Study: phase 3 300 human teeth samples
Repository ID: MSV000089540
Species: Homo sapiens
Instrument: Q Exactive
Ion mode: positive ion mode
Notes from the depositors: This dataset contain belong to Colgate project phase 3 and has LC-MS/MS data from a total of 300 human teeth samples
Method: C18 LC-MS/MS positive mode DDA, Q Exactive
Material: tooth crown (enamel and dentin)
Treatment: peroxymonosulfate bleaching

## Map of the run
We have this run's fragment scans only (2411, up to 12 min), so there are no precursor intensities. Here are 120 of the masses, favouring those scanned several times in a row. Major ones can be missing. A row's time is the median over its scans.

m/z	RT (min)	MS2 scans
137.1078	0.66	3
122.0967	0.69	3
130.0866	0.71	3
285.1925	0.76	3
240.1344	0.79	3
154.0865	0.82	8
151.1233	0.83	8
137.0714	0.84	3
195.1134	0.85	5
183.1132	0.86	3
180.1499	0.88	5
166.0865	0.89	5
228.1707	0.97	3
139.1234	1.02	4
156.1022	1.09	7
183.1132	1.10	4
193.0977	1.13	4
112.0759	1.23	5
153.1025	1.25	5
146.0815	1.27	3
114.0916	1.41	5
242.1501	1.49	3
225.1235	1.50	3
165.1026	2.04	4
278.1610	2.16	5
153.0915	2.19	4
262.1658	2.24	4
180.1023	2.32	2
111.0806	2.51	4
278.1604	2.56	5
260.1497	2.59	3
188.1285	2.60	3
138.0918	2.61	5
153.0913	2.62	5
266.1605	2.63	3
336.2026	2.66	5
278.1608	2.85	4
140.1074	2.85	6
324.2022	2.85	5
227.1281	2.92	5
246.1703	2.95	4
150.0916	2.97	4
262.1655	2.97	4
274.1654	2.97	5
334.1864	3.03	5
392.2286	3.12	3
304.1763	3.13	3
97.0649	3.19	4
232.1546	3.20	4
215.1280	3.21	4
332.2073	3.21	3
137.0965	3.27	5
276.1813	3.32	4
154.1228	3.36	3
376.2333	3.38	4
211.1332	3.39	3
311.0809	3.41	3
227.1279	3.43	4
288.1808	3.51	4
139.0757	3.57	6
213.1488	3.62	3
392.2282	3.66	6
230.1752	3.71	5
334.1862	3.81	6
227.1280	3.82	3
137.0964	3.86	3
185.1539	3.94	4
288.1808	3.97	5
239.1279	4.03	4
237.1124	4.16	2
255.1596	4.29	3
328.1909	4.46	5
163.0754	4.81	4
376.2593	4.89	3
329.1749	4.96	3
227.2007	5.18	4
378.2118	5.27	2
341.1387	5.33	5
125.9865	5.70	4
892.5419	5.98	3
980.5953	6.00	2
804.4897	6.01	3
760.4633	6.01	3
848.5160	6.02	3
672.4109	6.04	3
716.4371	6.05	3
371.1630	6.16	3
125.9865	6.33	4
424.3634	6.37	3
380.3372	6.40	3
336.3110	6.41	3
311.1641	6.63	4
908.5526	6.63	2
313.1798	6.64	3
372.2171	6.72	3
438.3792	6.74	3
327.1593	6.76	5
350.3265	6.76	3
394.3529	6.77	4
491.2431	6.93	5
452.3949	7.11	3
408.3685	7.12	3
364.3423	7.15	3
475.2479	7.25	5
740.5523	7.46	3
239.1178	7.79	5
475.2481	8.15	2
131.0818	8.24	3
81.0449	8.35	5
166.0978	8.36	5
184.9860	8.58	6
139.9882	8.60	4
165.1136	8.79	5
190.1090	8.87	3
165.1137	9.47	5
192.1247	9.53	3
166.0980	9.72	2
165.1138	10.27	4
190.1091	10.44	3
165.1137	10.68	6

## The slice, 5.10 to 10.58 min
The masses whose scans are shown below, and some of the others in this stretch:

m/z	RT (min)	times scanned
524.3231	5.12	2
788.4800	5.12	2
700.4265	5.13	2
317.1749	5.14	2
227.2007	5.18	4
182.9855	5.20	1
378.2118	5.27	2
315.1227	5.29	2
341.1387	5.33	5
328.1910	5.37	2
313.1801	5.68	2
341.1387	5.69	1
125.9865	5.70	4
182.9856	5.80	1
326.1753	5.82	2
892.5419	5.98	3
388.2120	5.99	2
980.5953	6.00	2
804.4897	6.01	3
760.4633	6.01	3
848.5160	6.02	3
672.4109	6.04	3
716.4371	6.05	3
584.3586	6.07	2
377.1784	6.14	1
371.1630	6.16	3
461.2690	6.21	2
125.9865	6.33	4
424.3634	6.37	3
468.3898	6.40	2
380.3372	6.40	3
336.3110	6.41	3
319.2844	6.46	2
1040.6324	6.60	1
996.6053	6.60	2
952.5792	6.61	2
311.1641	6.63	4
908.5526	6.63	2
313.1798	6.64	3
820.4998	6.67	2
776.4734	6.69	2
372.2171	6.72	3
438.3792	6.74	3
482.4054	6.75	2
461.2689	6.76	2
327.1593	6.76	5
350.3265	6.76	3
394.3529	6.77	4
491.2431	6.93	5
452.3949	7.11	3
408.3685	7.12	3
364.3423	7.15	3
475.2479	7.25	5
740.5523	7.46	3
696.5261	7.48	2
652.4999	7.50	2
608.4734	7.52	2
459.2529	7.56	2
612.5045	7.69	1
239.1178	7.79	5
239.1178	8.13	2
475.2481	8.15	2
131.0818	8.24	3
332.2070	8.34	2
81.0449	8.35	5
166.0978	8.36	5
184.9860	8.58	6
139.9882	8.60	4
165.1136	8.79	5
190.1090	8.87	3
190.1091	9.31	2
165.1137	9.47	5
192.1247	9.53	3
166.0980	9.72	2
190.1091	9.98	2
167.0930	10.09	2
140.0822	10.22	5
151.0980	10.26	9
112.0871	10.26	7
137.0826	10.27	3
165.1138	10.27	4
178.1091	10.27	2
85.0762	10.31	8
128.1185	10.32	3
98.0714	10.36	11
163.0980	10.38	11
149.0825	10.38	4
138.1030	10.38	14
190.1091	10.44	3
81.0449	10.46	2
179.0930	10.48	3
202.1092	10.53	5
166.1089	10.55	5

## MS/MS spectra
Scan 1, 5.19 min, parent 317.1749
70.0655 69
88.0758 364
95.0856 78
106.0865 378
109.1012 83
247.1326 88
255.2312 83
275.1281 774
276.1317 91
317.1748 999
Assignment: Neutral losses: C3H6 to 275.1281. Fragment formulas: 275.1281 C16H19O4+, 247.1326 C15H19O3+, 109.1012 C8H13+, 95.0856 C7H11+. Ion C19H25O4+, likely [M+H]+ of C19H24O4; structure open. Estimated probability 0.86.

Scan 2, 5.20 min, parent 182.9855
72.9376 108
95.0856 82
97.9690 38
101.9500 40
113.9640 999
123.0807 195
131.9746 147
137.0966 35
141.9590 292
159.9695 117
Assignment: Reads as inorganic or metal-containing ion. Estimated probability 0.80.

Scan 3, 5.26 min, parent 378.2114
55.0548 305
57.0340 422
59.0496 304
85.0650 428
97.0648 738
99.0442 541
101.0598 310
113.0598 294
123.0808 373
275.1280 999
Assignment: Ion C17H32NO8+, likely [M+NH4]+ of C17H28O8; structure open. This scan alone may not settle the call. Estimated probability 0.82.

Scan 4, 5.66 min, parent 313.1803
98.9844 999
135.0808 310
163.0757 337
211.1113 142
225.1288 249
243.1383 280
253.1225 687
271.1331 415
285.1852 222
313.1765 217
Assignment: Neutral losses: CO to 285.1852, C3H6 to 271.1331. Assigned ions: 271.1331 C17H19O3+, 253.1225 C17H17O2+, 163.0757 C10H11O2+. Ion C20H25O3+, likely [M+H]+ of C20H24O3; structure open. Estimated probability 0.93.

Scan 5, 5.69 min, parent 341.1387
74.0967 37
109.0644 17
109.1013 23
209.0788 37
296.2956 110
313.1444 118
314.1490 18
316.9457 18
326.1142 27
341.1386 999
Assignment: Neutral losses: CO to 313.1444. The ion is C20H21O5+. This scan alone may not settle the call.

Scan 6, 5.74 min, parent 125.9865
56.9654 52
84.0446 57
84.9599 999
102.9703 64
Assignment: Probably not a sample metabolite as such: calcium adduct ion, CaC3H4NO2+. Estimated probability 0.65.

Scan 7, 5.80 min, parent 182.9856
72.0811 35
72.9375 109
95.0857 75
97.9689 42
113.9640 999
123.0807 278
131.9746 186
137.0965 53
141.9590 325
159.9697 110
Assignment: Reads as inorganic or metal-containing ion. Estimated probability 0.80.

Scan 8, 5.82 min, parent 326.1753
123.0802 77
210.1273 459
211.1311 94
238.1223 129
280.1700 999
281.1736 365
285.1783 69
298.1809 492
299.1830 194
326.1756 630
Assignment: Neutral losses: CO to 298.1809, CH2O2 to 280.1700. Assigned ions: 298.1809 C19H24NO2+, 280.1700 C19H22NO+, 210.1273 C15H16N+. Ion C20H24NO3+, likely [M+H]+ of C20H23NO3; structure open. Estimated probability 0.90.

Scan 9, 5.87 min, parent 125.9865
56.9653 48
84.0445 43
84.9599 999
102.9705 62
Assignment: Probably not a sample metabolite as such: calcium adduct ion, CaC3H4NO2+. Estimated probability 0.65.

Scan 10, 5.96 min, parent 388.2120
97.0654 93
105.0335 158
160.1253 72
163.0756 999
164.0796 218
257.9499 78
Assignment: Peaks explained: 163.0756 C10H11O2+, 105.0335 C7H5O+, 97.0654 C6H9O+. Tentative composition C22H30NO5+. Estimated probability 0.90.

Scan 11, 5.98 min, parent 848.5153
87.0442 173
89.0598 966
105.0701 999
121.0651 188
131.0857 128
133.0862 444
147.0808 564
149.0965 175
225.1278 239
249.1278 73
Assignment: Fragments: 225.1278 C16H17O+, 149.0965 C10H13O+, 147.0808 C10H11O+, 121.0651 C8H9O+, 105.0701 C8H9+, 87.0442 C4H7O2+. Ion C46H74NO13+, likely [M+NH4]+ of C46H70O13; structure open. Estimated probability 0.72.
Chance of each structure for C46H70O13 [M+NH4]+:
  CC(OCCOCCOCCOCCOCCOCCOCCOCCOCCOCCOCCOCCOc1ccc(C(C)c2ccccc2)cc1)c1ccccc1 (in silico) 11%
  none of these 89%

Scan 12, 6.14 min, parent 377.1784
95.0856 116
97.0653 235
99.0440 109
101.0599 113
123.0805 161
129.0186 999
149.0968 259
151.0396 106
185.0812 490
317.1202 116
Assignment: Candidate ion formulas, none certain: C21H29O4S+ 0.87; C15H30NaO9+ 0.09. If C21H29O4S+: assigned ions: 185.0812 C9H13O4+, 149.0968 C10H13O+, 129.0186 C5H5O4+. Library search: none.

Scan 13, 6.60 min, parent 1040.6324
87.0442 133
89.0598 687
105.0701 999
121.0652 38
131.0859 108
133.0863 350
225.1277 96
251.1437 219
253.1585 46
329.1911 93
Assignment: By mass alone: 133.0863 C6H13O3+, 131.0859 C10H11+, 105.0701 C8H9+, 89.0598 C4H9O2+, 87.0442 C4H7O2+. Possible markers: 133.0863 (polyethylene glycol unit), 89.0598 (polyethylene glycol unit). No confident formula. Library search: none.

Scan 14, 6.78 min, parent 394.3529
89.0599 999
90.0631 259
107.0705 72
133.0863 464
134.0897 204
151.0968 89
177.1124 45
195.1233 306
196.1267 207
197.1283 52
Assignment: Assigned ions: 195.1233 C8H19O5+, 151.0968 C6H15O4+, 107.0705 C4H11O3+. Tentative composition C21H48NO5+. Estimated probability 0.66.
Chance of each structure for C21H44O5 [M+NH4]+:
  2-[2-[2-(2-tridecoxyethoxy)ethoxy]ethoxy]ethanol, CCCCCCCCCCCCCOCCOCCOCCOCCO 43%
  none of these 57%

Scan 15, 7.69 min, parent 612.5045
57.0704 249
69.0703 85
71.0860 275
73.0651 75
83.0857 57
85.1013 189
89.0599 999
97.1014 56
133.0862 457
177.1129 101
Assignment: Assigned product ions: 71.0860 C5H11+, 57.0704 C4H9+. Tentatively CCCCCCCCCCCCCCCCOCCOCCOCCOCCOCCOCCOCCOCCO or a related isomer (C32H66O9, [M+NH4]+). Estimated probability 0.69. Likely class: Organooxygen compounds.

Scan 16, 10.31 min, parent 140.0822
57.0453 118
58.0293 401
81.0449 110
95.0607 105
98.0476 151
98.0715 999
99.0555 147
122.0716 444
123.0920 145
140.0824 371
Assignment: Fragments: 122.0716 C6H8N3+, 98.0715 C4H8N3+. Ion C6H10N3O+, likely [M+H]+ of C6H9N3O; structure open. Estimated probability 0.85.

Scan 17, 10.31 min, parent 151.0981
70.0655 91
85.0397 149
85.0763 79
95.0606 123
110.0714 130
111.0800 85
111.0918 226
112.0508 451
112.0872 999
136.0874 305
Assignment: Fragment formulas: 112.0872 C5H10N3+, 111.0918 C6H11N2+. The ion is C7H11N4+. Estimated probability 0.98.

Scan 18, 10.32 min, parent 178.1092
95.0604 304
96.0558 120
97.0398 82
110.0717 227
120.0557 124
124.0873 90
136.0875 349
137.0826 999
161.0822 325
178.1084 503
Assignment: Assigned ions: 137.0826 C6H9N4+, 136.0875 C7H10N3+. The ion is C8H12N5+. Estimated probability 1.00.

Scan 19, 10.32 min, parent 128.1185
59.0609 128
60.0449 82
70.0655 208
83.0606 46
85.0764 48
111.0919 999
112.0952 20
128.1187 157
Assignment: Fragment formulas: 111.0919 C6H11N2+, 85.0764 C4H9N2+, 83.0606 C4H7N2+, 70.0655 C4H8N+, 59.0609 C2H7N2+. The ion is C6H14N3+. Estimated probability 1.00.
Chance of each structure for C6H13N3 [M+H]+:
  2-(2-methyl-4,5-dihydroimidazol-1-yl)ethanamine, CC1=NCCN1CCN 10%
  none of these 90%

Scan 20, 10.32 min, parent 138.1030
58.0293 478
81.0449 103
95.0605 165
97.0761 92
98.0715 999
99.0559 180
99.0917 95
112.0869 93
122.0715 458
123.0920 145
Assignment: Peaks explained: 122.0715 C6H8N3+, 98.0715 C4H8N3+, 95.0605 C5H7N2+. The ion is C7H12N3+. Estimated probability 0.99.

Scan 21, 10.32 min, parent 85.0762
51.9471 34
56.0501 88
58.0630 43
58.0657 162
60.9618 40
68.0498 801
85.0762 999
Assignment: The ion is C4H9N2+. Estimated probability 0.91.

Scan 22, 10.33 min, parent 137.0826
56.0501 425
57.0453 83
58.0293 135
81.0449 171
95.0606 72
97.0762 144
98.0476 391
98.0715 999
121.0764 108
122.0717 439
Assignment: Fragments: 98.0715 C4H8N3+, 97.0762 C5H9N2+, 81.0449 C4H5N2+, 56.0501 C3H6N+. The ion is C6H9N4+. Estimated probability 0.99.

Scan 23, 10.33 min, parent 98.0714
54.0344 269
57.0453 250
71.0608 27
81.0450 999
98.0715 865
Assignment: Fragments: 81.0450 C4H5N2+, 57.0453 C2H5N2+, 54.0344 C3H4N+. The ion is C4H8N3+. Estimated probability 1.00.

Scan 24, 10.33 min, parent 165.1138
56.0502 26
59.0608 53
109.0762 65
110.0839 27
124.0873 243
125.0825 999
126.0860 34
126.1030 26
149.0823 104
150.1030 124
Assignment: Fragments: 149.0823 C7H9N4+, 125.0825 C5H9N4+, 124.0873 C6H10N3+. The ion is C8H13N4+. Estimated probability 0.95.

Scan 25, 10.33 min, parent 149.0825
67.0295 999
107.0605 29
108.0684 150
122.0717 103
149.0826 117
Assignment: Assigned product ions: 122.0717 C6H8N3+, 67.0295 C3H3N2+. The ion is C7H9N4+. Estimated probability 1.00.

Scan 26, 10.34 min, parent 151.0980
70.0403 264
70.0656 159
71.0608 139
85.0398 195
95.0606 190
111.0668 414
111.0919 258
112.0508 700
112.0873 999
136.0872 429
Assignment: Assigned ions: 112.0873 C5H10N3+, 111.0919 C6H11N2+, 111.0668 C4H7N4+. The ion is C7H11N4+. Estimated probability 0.98.

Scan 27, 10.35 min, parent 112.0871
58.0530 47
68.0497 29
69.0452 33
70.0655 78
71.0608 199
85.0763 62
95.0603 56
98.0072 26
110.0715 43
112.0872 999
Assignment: Fragments: 71.0608 C3H7N2+, 70.0655 C4H8N+. The ion is C5H10N3+. Estimated probability 1.00.

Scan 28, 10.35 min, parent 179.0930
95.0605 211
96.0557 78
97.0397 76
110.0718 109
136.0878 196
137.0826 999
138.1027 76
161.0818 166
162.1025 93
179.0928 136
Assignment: Fragment formulas: 161.0818 C8H9N4+, 137.0826 C6H9N4+, 136.0878 C7H10N3+, 110.0718 C5H8N3+, 96.0557 C4H6N3+, 95.0605 C5H7N2+. The ion is C8H11N4O+. Estimated probability 1.00.

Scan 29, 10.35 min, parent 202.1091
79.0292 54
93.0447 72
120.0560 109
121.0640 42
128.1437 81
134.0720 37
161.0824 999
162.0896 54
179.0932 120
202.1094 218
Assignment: Fragment formulas: 161.0824 C8H9N4+, 120.0560 C6H6N3+, 93.0447 C5H5N2+. The ion is C10H12N5+. Estimated probability 1.00.

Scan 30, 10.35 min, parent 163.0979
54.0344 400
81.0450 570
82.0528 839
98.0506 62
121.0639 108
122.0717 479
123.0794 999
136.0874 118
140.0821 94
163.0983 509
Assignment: Peaks explained: 136.0874 C7H10N3+, 122.0717 C6H8N3+, 81.0450 C4H5N2+, 54.0344 C3H4N+. The ion is C8H11N4+. Estimated probability 1.00.

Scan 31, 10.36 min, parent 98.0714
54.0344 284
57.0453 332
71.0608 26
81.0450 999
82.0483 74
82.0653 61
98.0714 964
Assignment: Fragment formulas: 81.0450 C4H5N2+, 57.0453 C2H5N2+, 54.0344 C3H4N+. The ion is C4H8N3+. Estimated probability 1.00.

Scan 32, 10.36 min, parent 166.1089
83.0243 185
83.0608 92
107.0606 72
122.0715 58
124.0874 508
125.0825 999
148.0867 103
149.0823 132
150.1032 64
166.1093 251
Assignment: Assigned product ions: 149.0823 C7H9N4+, 125.0825 C5H9N4+, 124.0874 C6H10N3+, 122.0715 C6H8N3+, 107.0606 C6H7N2+, 83.0608 C4H7N2+. The ion is C7H12N5+. Estimated probability 1.00.

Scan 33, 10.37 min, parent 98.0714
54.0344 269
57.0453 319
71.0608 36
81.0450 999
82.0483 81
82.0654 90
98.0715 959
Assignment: Fragment formulas: 81.0450 C4H5N2+, 57.0453 C2H5N2+. The ion is C4H8N3+. Estimated probability 1.00.

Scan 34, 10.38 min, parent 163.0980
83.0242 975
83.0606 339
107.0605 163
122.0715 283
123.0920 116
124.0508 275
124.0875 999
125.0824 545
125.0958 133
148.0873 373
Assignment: Assigned product ions: 125.0824 C5H9N4+, 124.0875 C6H10N3+, 123.0920 C7H11N2+, 122.0715 C6H8N3+, 107.0605 C6H7N2+, 83.0606 C4H7N2+. The ion is C8H11N4+. Estimated probability 0.98.

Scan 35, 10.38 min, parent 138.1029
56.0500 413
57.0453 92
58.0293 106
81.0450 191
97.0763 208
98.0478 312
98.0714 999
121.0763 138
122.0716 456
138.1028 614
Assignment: Assigned ions: 122.0716 C6H8N3+, 121.0763 C7H9N2+, 98.0714 C4H8N3+, 97.0763 C5H9N2+, 81.0450 C4H5N2+, 56.0500 C3H6N+. The ion is C7H12N3+. Estimated probability 1.00.

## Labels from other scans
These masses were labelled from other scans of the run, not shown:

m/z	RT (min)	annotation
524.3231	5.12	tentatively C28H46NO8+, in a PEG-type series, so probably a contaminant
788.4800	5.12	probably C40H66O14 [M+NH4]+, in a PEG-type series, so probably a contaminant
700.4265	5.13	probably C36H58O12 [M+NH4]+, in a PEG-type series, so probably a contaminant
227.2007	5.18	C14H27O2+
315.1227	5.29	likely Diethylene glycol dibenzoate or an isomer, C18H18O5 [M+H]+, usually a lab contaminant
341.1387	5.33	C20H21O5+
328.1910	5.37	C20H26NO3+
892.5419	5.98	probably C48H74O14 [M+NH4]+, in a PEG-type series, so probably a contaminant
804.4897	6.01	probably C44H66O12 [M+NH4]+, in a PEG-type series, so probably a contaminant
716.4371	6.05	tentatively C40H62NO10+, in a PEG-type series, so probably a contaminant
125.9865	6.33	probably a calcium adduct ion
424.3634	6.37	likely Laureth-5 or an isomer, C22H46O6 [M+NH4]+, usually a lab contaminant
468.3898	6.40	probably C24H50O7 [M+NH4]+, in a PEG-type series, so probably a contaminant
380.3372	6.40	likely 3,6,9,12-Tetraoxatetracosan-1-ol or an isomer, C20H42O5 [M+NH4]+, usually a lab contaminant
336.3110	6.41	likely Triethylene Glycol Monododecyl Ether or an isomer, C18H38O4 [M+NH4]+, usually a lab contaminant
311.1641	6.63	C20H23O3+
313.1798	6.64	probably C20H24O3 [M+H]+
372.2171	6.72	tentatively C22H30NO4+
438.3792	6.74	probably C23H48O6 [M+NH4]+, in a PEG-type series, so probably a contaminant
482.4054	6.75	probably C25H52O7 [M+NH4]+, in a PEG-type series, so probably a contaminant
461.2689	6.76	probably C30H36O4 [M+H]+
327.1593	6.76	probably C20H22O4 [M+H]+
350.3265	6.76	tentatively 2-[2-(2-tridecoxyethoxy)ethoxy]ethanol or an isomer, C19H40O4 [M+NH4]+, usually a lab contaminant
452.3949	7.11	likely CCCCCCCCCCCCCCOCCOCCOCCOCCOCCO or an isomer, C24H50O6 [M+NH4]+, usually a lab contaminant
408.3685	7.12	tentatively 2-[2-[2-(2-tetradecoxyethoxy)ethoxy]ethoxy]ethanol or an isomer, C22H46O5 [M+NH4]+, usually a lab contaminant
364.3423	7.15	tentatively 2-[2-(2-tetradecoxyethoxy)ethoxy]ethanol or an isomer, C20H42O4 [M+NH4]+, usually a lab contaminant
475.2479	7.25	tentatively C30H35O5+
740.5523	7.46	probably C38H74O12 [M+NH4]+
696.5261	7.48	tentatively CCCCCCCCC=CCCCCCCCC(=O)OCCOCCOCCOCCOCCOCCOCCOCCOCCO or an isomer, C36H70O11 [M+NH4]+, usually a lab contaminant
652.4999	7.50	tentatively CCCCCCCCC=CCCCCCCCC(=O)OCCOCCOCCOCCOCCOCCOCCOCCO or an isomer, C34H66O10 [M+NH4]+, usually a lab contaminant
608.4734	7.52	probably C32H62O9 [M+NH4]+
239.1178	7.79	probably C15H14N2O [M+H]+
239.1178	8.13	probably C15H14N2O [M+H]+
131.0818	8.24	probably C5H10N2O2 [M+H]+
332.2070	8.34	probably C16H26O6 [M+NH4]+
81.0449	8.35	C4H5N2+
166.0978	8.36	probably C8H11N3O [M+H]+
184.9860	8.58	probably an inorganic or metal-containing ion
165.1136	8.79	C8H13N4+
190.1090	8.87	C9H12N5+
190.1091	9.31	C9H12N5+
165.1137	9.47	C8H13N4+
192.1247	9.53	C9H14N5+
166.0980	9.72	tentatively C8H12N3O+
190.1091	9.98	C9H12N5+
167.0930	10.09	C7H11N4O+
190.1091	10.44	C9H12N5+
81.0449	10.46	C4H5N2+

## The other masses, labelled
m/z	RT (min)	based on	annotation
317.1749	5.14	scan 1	probably C19H24O4 [M+H]+
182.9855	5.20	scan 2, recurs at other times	probably an inorganic or metal-containing ion (perhaps background, or a peak's tail)
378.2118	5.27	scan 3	probably C17H28O8 [M+NH4]+
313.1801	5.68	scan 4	probably C20H24O3 [M+H]+
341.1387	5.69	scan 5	probably C20H21O5+
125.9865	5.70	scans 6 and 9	probably a calcium adduct ion
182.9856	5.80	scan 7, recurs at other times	probably an inorganic or metal-containing ion (perhaps background, or a peak's tail)
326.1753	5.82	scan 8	probably C20H23NO3 [M+H]+
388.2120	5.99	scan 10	tentatively C22H30NO5+
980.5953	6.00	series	likely an ethoxylated polymer, in a series 44.026 Da apart in neutral mass
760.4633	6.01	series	likely an ethoxylated polymer, in a series 44.026 Da apart in neutral mass
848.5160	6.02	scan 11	probably C46H70O13 [M+NH4]+, in a PEG-type series, so probably a contaminant
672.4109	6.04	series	likely an ethoxylated polymer, in a series 44.026 Da apart in neutral mass
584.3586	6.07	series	likely an ethoxylated polymer, in a series 44.026 Da apart in neutral mass
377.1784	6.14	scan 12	not assigned
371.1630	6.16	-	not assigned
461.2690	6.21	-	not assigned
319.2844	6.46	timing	probably [M+H]+ of the molecule that gives 336.3110 (likely Triethylene Glycol Monododecyl Ether or an isomer), usually a lab contaminant
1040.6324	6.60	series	likely an ethoxylated polymer, in a series 44.026 Da apart in neutral mass
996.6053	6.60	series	likely an ethoxylated polymer, in a series 44.026 Da apart in neutral mass
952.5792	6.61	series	likely an ethoxylated polymer, in a series 44.026 Da apart in neutral mass
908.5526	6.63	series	likely an ethoxylated polymer, in a series 44.026 Da apart in neutral mass
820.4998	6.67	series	likely an ethoxylated polymer, in a series 44.026 Da apart in neutral mass
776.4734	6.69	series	likely an ethoxylated polymer, in a series 44.026 Da apart in neutral mass
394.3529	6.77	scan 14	tentatively C21H48NO5+, in a PEG-type series, so probably a contaminant
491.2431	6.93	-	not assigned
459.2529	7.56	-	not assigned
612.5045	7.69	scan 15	tentatively CCCCCCCCCCCCCCCCOCCOCCOCCOCCOCCOCCOCCOCCO or an isomer, C32H66O9 [M+NH4]+, usually a lab contaminant
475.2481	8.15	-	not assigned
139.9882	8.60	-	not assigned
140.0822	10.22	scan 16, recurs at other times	probably C6H9N3O [M+H]+ (perhaps background, or a peak's tail)
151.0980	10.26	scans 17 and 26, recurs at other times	C7H11N4+ (perhaps background, or a peak's tail)
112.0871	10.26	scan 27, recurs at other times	C5H10N3+ (perhaps background, or a peak's tail)
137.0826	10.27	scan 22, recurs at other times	C6H9N4+ (perhaps background, or a peak's tail)
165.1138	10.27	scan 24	C8H13N4+
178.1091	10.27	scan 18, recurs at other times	C8H12N5+ (perhaps background, or a peak's tail)
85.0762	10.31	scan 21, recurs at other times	C4H9N2+ (perhaps background, or a peak's tail)
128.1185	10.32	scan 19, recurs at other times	C6H14N3+ (perhaps background, or a peak's tail)
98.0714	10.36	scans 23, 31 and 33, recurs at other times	C4H8N3+ (perhaps background, or a peak's tail)
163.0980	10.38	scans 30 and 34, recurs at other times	C8H11N4+ (perhaps background, or a peak's tail)
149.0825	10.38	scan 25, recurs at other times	C7H9N4+ (perhaps background, or a peak's tail)
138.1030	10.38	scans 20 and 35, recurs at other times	C7H12N3+ (perhaps background, or a peak's tail)
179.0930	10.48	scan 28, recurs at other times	C8H11N4O+ (perhaps background, or a peak's tail)
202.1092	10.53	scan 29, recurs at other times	C10H12N5+ (perhaps background, or a peak's tail)
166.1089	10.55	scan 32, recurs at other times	C7H12N5+ (perhaps background, or a peak's tail)

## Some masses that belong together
- At 6.41 min, 2 masses probably come from one molecule, likely Triethylene Glycol Monododecyl Ether or an isomer (C18H38O4), usually a lab contaminant: 336.3110 [M+NH4]+ and 319.2844 [M+H]+.